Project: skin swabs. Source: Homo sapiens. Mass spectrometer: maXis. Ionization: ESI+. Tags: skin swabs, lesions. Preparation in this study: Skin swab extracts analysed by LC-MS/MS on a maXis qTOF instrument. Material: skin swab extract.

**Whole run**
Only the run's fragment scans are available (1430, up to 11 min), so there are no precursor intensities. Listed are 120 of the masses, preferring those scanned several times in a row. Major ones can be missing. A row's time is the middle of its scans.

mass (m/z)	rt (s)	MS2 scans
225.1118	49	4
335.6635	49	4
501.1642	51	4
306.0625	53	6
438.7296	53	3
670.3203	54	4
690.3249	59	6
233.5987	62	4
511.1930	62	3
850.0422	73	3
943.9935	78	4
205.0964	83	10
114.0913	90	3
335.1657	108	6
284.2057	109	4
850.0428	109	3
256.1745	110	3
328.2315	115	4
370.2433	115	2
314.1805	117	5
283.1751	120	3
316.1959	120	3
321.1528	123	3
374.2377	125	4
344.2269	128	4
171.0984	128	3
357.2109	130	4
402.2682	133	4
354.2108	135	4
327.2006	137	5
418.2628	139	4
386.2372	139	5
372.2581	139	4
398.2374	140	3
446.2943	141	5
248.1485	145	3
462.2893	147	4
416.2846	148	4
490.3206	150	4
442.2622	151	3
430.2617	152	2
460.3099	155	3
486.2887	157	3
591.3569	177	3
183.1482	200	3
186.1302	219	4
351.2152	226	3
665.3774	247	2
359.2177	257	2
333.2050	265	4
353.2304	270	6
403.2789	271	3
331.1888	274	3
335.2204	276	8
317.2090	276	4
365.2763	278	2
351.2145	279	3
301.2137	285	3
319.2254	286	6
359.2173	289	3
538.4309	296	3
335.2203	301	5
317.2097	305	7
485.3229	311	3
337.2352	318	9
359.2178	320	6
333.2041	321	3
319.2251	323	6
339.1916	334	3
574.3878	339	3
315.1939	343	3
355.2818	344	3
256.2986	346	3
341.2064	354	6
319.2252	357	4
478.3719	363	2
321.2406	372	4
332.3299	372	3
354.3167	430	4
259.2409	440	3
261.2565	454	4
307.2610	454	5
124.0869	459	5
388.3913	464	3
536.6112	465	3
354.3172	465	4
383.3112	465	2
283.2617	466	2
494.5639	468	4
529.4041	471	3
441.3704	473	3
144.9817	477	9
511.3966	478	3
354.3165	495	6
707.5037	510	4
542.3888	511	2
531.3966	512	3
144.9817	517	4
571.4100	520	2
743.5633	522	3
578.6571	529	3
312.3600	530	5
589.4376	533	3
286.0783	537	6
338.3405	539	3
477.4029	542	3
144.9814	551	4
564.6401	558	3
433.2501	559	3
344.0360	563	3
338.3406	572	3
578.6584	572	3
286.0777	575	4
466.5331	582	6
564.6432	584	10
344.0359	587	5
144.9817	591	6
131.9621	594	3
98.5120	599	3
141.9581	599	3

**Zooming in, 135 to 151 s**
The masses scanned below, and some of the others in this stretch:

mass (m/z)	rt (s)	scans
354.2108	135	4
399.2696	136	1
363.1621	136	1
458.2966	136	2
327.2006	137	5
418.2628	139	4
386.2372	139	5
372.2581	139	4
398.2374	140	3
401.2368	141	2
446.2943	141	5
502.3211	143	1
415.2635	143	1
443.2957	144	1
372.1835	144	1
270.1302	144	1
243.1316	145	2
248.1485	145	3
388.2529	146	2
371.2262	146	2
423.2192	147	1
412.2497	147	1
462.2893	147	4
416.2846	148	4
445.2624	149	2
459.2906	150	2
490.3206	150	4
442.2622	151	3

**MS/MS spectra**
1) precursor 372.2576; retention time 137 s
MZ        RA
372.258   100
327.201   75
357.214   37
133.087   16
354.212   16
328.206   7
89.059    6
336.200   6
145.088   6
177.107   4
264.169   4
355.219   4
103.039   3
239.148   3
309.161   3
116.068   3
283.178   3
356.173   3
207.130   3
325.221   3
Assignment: Tentative composition C16H38NO8+. This spectrum alone may not be enough to confirm it. Confidence 0.60.
Fragment ions: m/z 372.258 C16H38NO8+ precursor; m/z 327.201 C14H31O8+ (loss of C2H7N); m/z 239.148 C10H23O6+ (loss of C6H15NO2); m/z 133.087 C6H13O3+; m/z 103.039 C4H7O3+; m/z 89.059 C4H9O2+

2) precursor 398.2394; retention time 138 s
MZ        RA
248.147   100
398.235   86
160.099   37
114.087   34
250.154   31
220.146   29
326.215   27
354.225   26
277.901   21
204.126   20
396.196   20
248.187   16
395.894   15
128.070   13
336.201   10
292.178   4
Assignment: Ion C17H36NO9+, likely [M+H]+ of C17H35NO9; structure open. A better scan would help confirm this. Confidence 0.80.
Fragment ions: m/z 398.235 C17H36NO9+ precursor; m/z 336.201 C15H30NO7+ (loss of C2H6O2); m/z 326.215 C14H32NO7+ (loss of C3H4O2); m/z 248.187 C12H26NO4+ (loss of C5H10O5); m/z 248.147 C11H22NO5+ (loss of C6H14O4); m/z 128.070 C6H10NO2+

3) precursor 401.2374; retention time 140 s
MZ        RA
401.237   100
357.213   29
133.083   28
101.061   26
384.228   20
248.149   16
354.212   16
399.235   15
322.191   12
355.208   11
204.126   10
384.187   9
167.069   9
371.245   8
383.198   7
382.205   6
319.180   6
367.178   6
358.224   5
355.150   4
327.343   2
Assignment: Tentative composition C17H37O10+. Another ion of the same compound would help confirm this.

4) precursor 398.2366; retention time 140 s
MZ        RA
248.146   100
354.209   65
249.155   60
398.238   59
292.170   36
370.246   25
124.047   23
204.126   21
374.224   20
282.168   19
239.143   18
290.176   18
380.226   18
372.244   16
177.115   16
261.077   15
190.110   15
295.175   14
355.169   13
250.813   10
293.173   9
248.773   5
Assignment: Ion C17H36NO9+, likely [M+H]+ of C17H35NO9; structure open. A better scan would help confirm this. Confidence 0.84.
Fragment ions: m/z 398.238 C17H36NO9+ precursor; m/z 380.226 C17H34NO8+ (loss of H2O); m/z 370.246 C16H36NO8+ (loss of CO); m/z 354.209 C15H32NO8+ (loss of C2H4O); m/z 295.175 C13H27O7+ (loss of C4H9NO2); m/z 282.168 C15H24NO4+; m/z 248.146 C11H22NO5+ (loss of C6H14O4)
Structure candidates for C17H35NO9 [M+H]+, most likely first: O=CN(CCOCCOCCOCCO)CCOCCOCCOCCO (in silico): 10%; not listed: 90%

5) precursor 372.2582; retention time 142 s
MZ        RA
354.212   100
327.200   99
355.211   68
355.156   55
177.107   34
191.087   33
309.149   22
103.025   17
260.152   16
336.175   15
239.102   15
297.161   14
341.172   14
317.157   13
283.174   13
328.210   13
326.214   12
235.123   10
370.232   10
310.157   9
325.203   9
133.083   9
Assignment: Mass differences fit C2H7N to 327.200, C2H6O to 326.214. No formula scored well. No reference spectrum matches.

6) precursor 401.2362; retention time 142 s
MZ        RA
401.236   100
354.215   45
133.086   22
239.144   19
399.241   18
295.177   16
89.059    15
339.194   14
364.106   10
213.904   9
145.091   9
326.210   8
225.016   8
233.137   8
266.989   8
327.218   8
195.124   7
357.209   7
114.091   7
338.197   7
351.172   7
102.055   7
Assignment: Tentative composition C17H37O10+. Another ion of the same compound would help confirm this.

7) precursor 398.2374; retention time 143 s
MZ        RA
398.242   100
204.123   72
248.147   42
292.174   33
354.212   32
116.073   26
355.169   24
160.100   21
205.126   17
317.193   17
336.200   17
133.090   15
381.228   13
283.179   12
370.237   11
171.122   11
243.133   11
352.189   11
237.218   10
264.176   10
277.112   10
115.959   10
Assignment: Ion formula C17H36NO9+; adduct and structure open. A better scan would help confirm this.

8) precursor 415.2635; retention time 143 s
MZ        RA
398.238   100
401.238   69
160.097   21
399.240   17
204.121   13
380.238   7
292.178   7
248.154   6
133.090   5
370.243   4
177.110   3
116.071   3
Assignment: Appears at about the same time as scan 2, and the two masses fit one molecule, C17H35NO9, as [M+H]+ there and [M+NH4]+ here. So this ion is probably C17H39N2O9+.
Fragment ions: m/z 398.238 C17H36NO9+ (loss of NH3); m/z 370.243 C16H36NO8+ (loss of CH3NO); m/z 204.121 C9H18NO4+; m/z 160.097 C7H14NO3+

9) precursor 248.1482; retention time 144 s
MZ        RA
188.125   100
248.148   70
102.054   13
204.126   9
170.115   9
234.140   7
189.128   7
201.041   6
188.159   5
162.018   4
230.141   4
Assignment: Ion formula C11H22NO5+; adduct and structure open. A better scan would help confirm this.

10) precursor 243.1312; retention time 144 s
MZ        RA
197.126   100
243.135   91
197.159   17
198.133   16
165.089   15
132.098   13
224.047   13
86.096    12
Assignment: Ion C11H19N2O4+, likely [M+H]+ of C11H18N2O4; structure open. Confidence 0.86. Class: Carboxylic acids and derivatives.
Fragment ions: m/z 243.135 C11H19N2O4+ precursor; m/z 197.126 C10H17N2O2+ (loss of CH2O2); m/z 165.089 C10H13O2+ (loss of CH6N2O2); m/z 86.096 C5H12N+ (loss of C6H7NO4)
Structure candidates for C11H18N2O4 [M+H]+, most likely first: Pyroglutamylleucine, CC(C)CC(NC(=O)C1CCC(=O)N1)C(=O)O: 35%; PyroglutamylIsoleucine, CCC(C)C(NC(=O)C1CCC(=O)N1)C(=O)O: 6%; 2-[(5-oxopyrrolidine-2-carbonyl)amino]hexanoic acid, CCCCC(NC(=O)C1CCC(=O)N1)C(=O)O: 4%; not listed: 55%

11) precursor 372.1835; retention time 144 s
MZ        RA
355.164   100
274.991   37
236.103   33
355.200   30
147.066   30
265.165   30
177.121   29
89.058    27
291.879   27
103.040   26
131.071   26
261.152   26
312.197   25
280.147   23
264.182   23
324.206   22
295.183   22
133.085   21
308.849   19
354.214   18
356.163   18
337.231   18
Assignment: Low-mass fragments fit 89.058 C4H9O2+. No formula scored well. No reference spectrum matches.

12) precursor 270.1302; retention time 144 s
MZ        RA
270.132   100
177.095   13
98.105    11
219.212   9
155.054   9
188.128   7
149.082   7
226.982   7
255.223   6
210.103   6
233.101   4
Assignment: Ion formula C11H21NNaO5+; adduct and structure open. Another ion of the same compound would help confirm this.

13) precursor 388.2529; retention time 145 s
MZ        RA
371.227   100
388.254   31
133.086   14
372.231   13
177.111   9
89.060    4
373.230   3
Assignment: [M+NH4]+ of C16H34O9, probably Octaethylene glycol, OCCOCCOCCOCCOCCOCCOCCOCCO. Confidence 0.89.
Fragment ions: m/z 388.254 C16H38NO9+ precursor; m/z 371.227 C16H35O9+ (loss of NH3); m/z 177.111 C8H17O4+ (*CCOCCOCCOCCO); m/z 133.086 C6H13O3+ (*CCOCCOCCO); m/z 89.060 C4H9O2+ (*CCOCCO)
Structure candidates for C16H34O9 [M+NH4]+, most likely first: Octaethylene glycol, OCCOCCOCCOCCOCCOCCOCCOCCO: 89%; not listed: 11%

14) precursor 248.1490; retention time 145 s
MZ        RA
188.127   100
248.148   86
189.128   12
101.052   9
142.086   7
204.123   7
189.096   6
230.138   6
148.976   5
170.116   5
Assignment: Ion C11H22NO5+, likely [M+H]+ of C11H21NO5; structure open. Confidence 0.94.
Fragment ions: m/z 248.148 C11H22NO5+ precursor; m/z 230.138 C11H20NO4+ (loss of H2O); m/z 204.123 C9H18NO4+ (loss of C2H4O); m/z 188.127 C9H18NO3+ (loss of C2H4O2); m/z 170.116 C9H16NO2+ (loss of C2H6O3); m/z 142.086 C7H12NO2+ (loss of C4H10O3)
Structure candidates for C11H21NO5 [M+H]+, most likely first: 3-[(2,4-dihydroxy-3,3-dimethylbutanoyl)amino]propyl acetate, CC(=O)OCCCNC(=O)C(O)C(C)(C)CO: 16%; CC(=O)OCC(C)(C)C(O)C(=O)NCCCO (in silico): 4%; not listed: 80%

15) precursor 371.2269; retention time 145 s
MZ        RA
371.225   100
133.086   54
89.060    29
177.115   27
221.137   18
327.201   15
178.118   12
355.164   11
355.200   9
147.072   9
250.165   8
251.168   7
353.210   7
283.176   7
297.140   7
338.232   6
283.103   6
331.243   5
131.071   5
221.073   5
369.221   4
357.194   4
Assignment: Elutes with scan 13, and together they fit one molecule, C16H34O9, as [M+NH4]+ there and [M+H]+ here. That would make the ion C16H35O9+.
Fragment ions: m/z 371.225 C16H35O9+ precursor; m/z 327.201 C14H31O8+ (loss of C2H4O); m/z 283.176 C12H27O7+ (loss of C4H8O2); m/z 221.137 C10H21O5+ (loss of C6H14O4); m/z 133.086 C6H13O3+; m/z 131.071 C6H11O3+; m/z 89.060 C4H9O2+

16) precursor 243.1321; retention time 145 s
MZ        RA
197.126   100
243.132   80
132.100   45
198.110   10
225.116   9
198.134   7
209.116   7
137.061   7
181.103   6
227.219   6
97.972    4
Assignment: Ion C11H19N2O4+, likely [M+H]+ of C11H18N2O4; structure open. A better scan would help confirm this. Confidence 0.87.
Fragment ions: m/z 243.132 C11H19N2O4+ precursor; m/z 198.110 C10H16NO3+ (loss of CH3NO); m/z 197.126 C10H17N2O2+ (loss of CH2O2); m/z 137.061 C8H9O2+ (loss of C3H10N2O2)
Structure candidates for C11H18N2O4 [M+H]+, most likely first: Pyroglutamylleucine, CC(C)CC(NC(=O)C1CCC(=O)N1)C(=O)O: 36%; PyroglutamylIsoleucine, CCC(C)C(NC(=O)C1CCC(=O)N1)C(=O)O: 17%; 2-[(5-oxopyrrolidine-2-carbonyl)amino]hexanoic acid, CCCCC(NC(=O)C1CCC(=O)N1)C(=O)O: 10%; not listed: 37%

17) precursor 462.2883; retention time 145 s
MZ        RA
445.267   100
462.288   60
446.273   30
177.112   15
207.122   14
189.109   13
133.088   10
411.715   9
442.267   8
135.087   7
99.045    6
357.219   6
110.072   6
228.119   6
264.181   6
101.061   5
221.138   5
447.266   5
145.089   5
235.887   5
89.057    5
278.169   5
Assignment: Ion C19H44NO11+, likely [M+NH4]+ of C19H40O11; structure open. Confidence 0.81. Class: Glycerolipids. A better scan would help confirm this.
Fragment ions: m/z 462.288 C19H44NO11+ precursor; m/z 445.267 C19H41O11+ (loss of NH3); m/z 221.138 C10H21O5+; m/z 207.122 C9H19O5+; m/z 177.112 C8H17O4+; m/z 101.061 C5H9O2+; m/z 99.045 C5H7O2+
Structure candidates for C19H40O11 [M+NH4]+, most likely first: OCCOCCOCCOCCOCCOCC(O)COCCOCCOCCO (in silico): 7%; OCCOCCOCCOCCOCC(O)COCCOCCOCCOCCO (in silico): 6%; not listed: 87%

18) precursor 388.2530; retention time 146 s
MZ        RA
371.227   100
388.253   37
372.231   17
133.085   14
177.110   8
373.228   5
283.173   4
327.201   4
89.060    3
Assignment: [M+NH4]+ of C16H34O9, probably Octaethylene glycol, OCCOCCOCCOCCOCCOCCOCCOCCO. Confidence 0.89. Class: Organooxygen compounds.
Fragment ions: m/z 388.253 C16H38NO9+ precursor; m/z 371.227 C16H35O9+ (loss of NH3); m/z 177.110 C8H17O4+ (*CCOCCOCCOCCO); m/z 133.085 C6H13O3+ (*CCOCCOCCO)
Structure candidates for C16H34O9 [M+NH4]+, most likely first: Octaethylene glycol, OCCOCCOCCOCCOCCOCCOCCOCCO: 89%; not listed: 11%

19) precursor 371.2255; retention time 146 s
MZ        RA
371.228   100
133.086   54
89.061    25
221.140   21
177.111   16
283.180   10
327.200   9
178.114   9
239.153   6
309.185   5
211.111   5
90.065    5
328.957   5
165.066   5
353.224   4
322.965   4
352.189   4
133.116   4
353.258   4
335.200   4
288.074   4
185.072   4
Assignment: Comes out with scan 13, and together they fit one molecule, C16H34O9, as [M+NH4]+ there and [M+H]+ here. So this ion is probably C16H35O9+.
Fragment ions: m/z 371.228 C16H35O9+ precursor; m/z 327.200 C14H31O8+ (loss of C2H4O); m/z 221.140 C10H21O5+ (loss of C6H14O4); m/z 177.111 C8H17O4+ (loss of C8H18O5); m/z 133.086 C6H13O3+; m/z 89.061 C4H9O2+

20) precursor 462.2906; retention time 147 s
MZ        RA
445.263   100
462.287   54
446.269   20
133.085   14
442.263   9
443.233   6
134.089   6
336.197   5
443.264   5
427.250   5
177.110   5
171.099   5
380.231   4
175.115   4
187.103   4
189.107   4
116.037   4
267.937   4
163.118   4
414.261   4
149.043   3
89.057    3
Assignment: Ion C19H44NO11+, likely [M+NH4]+ of C19H40O11; structure open. Confidence 0.81. Class: Glycerolipids. A better scan would help confirm this.
Fragment ions: m/z 462.287 C19H44NO11+ precursor; m/z 445.263 C19H41O11+ (loss of NH3); m/z 427.250 C19H39O10+ (loss of H2O + NH3); m/z 380.231 C17H34NO8+; m/z 133.085 C6H13O3+
Structure candidates for C19H40O11 [M+NH4]+, most likely first: OCCOCCOCCOCCOCCOCC(O)COCCOCCOCCO (in silico): 7%; OCCOCCOCCOCCOCC(O)COCCOCCOCCOCCO (in silico): 6%; not listed: 87%

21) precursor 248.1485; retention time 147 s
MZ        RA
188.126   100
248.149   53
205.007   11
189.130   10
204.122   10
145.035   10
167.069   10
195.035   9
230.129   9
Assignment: Ion C11H22NO5+, likely [M+H]+ of C11H21NO5; structure open. A better scan would help confirm this. Confidence 0.90.
Fragment ions: m/z 248.149 C11H22NO5+ precursor; m/z 204.122 C9H18NO4+ (loss of C2H4O); m/z 188.126 C9H18NO3+ (loss of C2H4O2); m/z 167.069 C9H11O3+
Structure candidates for C11H21NO5 [M+H]+, most likely first: 3-[(2,4-dihydroxy-3,3-dimethylbutanoyl)amino]propyl acetate, CC(=O)OCCCNC(=O)C(O)C(C)(C)CO: 14%; CC(=O)OCC(C)(C)C(O)C(=O)NCCCO (in silico): 4%; not listed: 82%

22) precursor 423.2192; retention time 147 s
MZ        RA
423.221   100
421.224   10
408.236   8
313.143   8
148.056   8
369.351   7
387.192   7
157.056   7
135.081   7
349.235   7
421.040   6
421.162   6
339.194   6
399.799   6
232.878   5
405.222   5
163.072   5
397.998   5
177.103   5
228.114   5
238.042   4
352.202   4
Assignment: Tentative composition C17H36NaO10+. Another ion of the same compound would help confirm this.

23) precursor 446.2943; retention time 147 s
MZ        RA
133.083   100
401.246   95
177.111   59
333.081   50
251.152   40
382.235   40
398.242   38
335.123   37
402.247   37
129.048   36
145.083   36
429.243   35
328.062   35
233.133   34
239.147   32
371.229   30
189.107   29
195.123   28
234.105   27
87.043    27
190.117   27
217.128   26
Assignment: Low-mass fragments fit 87.043 C4H7O2+. No formula scored well. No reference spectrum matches.

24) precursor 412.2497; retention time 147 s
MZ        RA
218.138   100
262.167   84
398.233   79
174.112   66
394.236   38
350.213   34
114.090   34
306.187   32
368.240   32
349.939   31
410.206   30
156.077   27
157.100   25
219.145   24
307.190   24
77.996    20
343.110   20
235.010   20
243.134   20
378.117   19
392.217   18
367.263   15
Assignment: Tentative composition C18H38NO9+. Another ion of the same compound would help confirm this. Confidence 0.78.
Fragment ions: m/z 350.213 C16H32NO7+ (loss of C2H6O2); m/z 262.167 C12H24NO5+ (loss of C6H14O4); m/z 218.138 C10H20NO4+ (loss of C8H18O5); m/z 174.112 C8H16NO3+; m/z 157.100 C12H13+; m/z 114.090 C6H12NO+; m/z 77.996 C4NO+

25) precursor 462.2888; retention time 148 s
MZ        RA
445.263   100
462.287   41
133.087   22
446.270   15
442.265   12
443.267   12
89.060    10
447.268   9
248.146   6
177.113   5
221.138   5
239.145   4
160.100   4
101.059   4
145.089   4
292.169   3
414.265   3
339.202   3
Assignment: Ion C19H44NO11+, likely [M+NH4]+ of C19H40O11; structure open. Confidence 0.82. Class: Glycerolipids.
Fragment ions: m/z 462.287 C19H44NO11+ precursor; m/z 445.263 C19H41O11+ (loss of NH3); m/z 248.146 C11H22NO5+; m/z 239.145 C17H19O+; m/z 221.138 C10H21O5+; m/z 177.113 C8H17O4+; m/z 133.087 C6H13O3+; m/z 89.060 C4H9O2+
Structure candidates for C19H40O11 [M+NH4]+, most likely first: OCCOCCOCCOCCOCCOCC(O)COCCOCCOCCO (in silico): 9%; OCCOCCOCCOCCOCC(O)COCCOCCOCCOCCO (in silico): 7%; not listed: 84%

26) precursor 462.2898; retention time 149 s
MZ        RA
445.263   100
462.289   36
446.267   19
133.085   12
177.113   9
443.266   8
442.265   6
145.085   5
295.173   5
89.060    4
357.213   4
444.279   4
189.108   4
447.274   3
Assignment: Ion C19H44NO11+, likely [M+NH4]+ of C19H40O11; structure open. Confidence 0.95. Class: Glycerolipids.
Fragment ions: m/z 462.289 C19H44NO11+ precursor; m/z 445.263 C19H41O11+ (loss of NH3); m/z 357.213 C15H33O9+ (loss of C4H11NO2); m/z 177.113 C8H17O4+; m/z 145.085 C7H13O3+; m/z 133.085 C6H13O3+; m/z 89.060 C4H9O2+
Structure candidates for C19H40O11 [M+NH4]+, most likely first: OCCOCCOCCOCCOCCOCC(O)COCCOCCOCCO (in silico): 6%; OCCOCCOCCOCCOCC(O)COCCOCCOCCOCCO (in silico): 4%; not listed: 90%

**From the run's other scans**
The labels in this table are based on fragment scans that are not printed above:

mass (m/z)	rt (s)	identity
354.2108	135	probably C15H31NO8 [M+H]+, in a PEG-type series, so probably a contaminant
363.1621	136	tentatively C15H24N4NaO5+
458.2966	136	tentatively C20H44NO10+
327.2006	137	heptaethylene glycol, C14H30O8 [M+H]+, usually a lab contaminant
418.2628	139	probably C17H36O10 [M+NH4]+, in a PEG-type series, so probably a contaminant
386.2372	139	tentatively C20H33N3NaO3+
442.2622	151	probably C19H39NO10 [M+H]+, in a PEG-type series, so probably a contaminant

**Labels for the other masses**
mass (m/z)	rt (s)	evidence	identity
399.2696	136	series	likely an ethoxylated polymer, one of a series 44.026 Da apart in neutral mass
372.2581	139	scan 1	tentatively C16H38NO8+, in a PEG-type series, so probably a contaminant
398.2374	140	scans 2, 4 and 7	probably C17H35NO9 [M+H]+, in a PEG-type series, so probably a contaminant
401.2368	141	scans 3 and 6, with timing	probably [M+H]+ of the molecule that gives 418.2628 (C17H36O10), in a PEG-type series, so probably a contaminant
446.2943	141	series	likely an ethoxylated polymer, one of a series 44.026 Da apart in neutral mass
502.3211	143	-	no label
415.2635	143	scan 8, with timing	probably [M+NH4]+ of the molecule that gives 398.2374 (C17H35NO9), in a PEG-type series, so probably a contaminant
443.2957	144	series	likely an ethoxylated polymer, one of a series 44.026 Da apart in neutral mass
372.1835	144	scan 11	no label
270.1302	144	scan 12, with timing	probably [M+Na]+ of the molecule that gives 248.1485 (C11H21NO5)
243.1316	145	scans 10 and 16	probably C11H18N2O4 [M+H]+
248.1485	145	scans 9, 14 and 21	probably C11H21NO5 [M+H]+
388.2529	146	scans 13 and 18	likely Octaethylene glycol, C16H34O9 [M+NH4]+, usually a lab contaminant
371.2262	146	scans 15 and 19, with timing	probably [M+H]+ of the molecule that gives 388.2529 (likely Octaethylene glycol), usually a lab contaminant
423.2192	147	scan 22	tentatively C17H36NaO10+
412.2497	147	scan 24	tentatively C18H38NO9+, in a PEG-type series, so probably a contaminant
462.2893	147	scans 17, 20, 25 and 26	probably C19H40O11 [M+NH4]+, in a PEG-type series, so probably a contaminant
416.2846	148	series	likely an ethoxylated polymer, one of a series 44.026 Da apart in neutral mass
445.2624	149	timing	probably [M+H]+ of the molecule that gives 462.2893 (C19H40O11), in a PEG-type series, so probably a contaminant
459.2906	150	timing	probably [M+NH4]+ of the molecule that gives 442.2622 (C19H39NO10), in a PEG-type series, so probably a contaminant
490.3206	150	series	likely an ethoxylated polymer, one of a series 44.026 Da apart in neutral mass

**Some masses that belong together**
- At 139 s, 2 masses probably come from one molecule, C17H36O10, in a PEG-type series, so probably a contaminant: 418.2628 [M+NH4]+ and 401.2368 [M+H]+.
- At 140 s, 2 masses probably come from one molecule, C17H35NO9, in a PEG-type series, so probably a contaminant: 398.2374 [M+H]+ and 415.2635 [M+NH4]+.
- At 145 s, 2 masses probably come from one molecule, C11H21NO5: 248.1485 [M+H]+ and 270.1302 [M+Na]+.
- At 146 s, 2 masses probably come from one molecule, likely Octaethylene glycol (C16H34O9), usually a lab contaminant: 388.2529 [M+NH4]+ and 371.2262 [M+H]+.
- At 147 s, 2 masses probably come from one molecule, C19H40O11, in a PEG-type series, so probably a contaminant: 462.2893 [M+NH4]+ and 445.2624 [M+H]+.
- At 151 s, 2 masses probably come from one molecule, C19H39NO10, in a PEG-type series, so probably a contaminant: 442.2622 [M+H]+ and 459.2906 [M+NH4]+.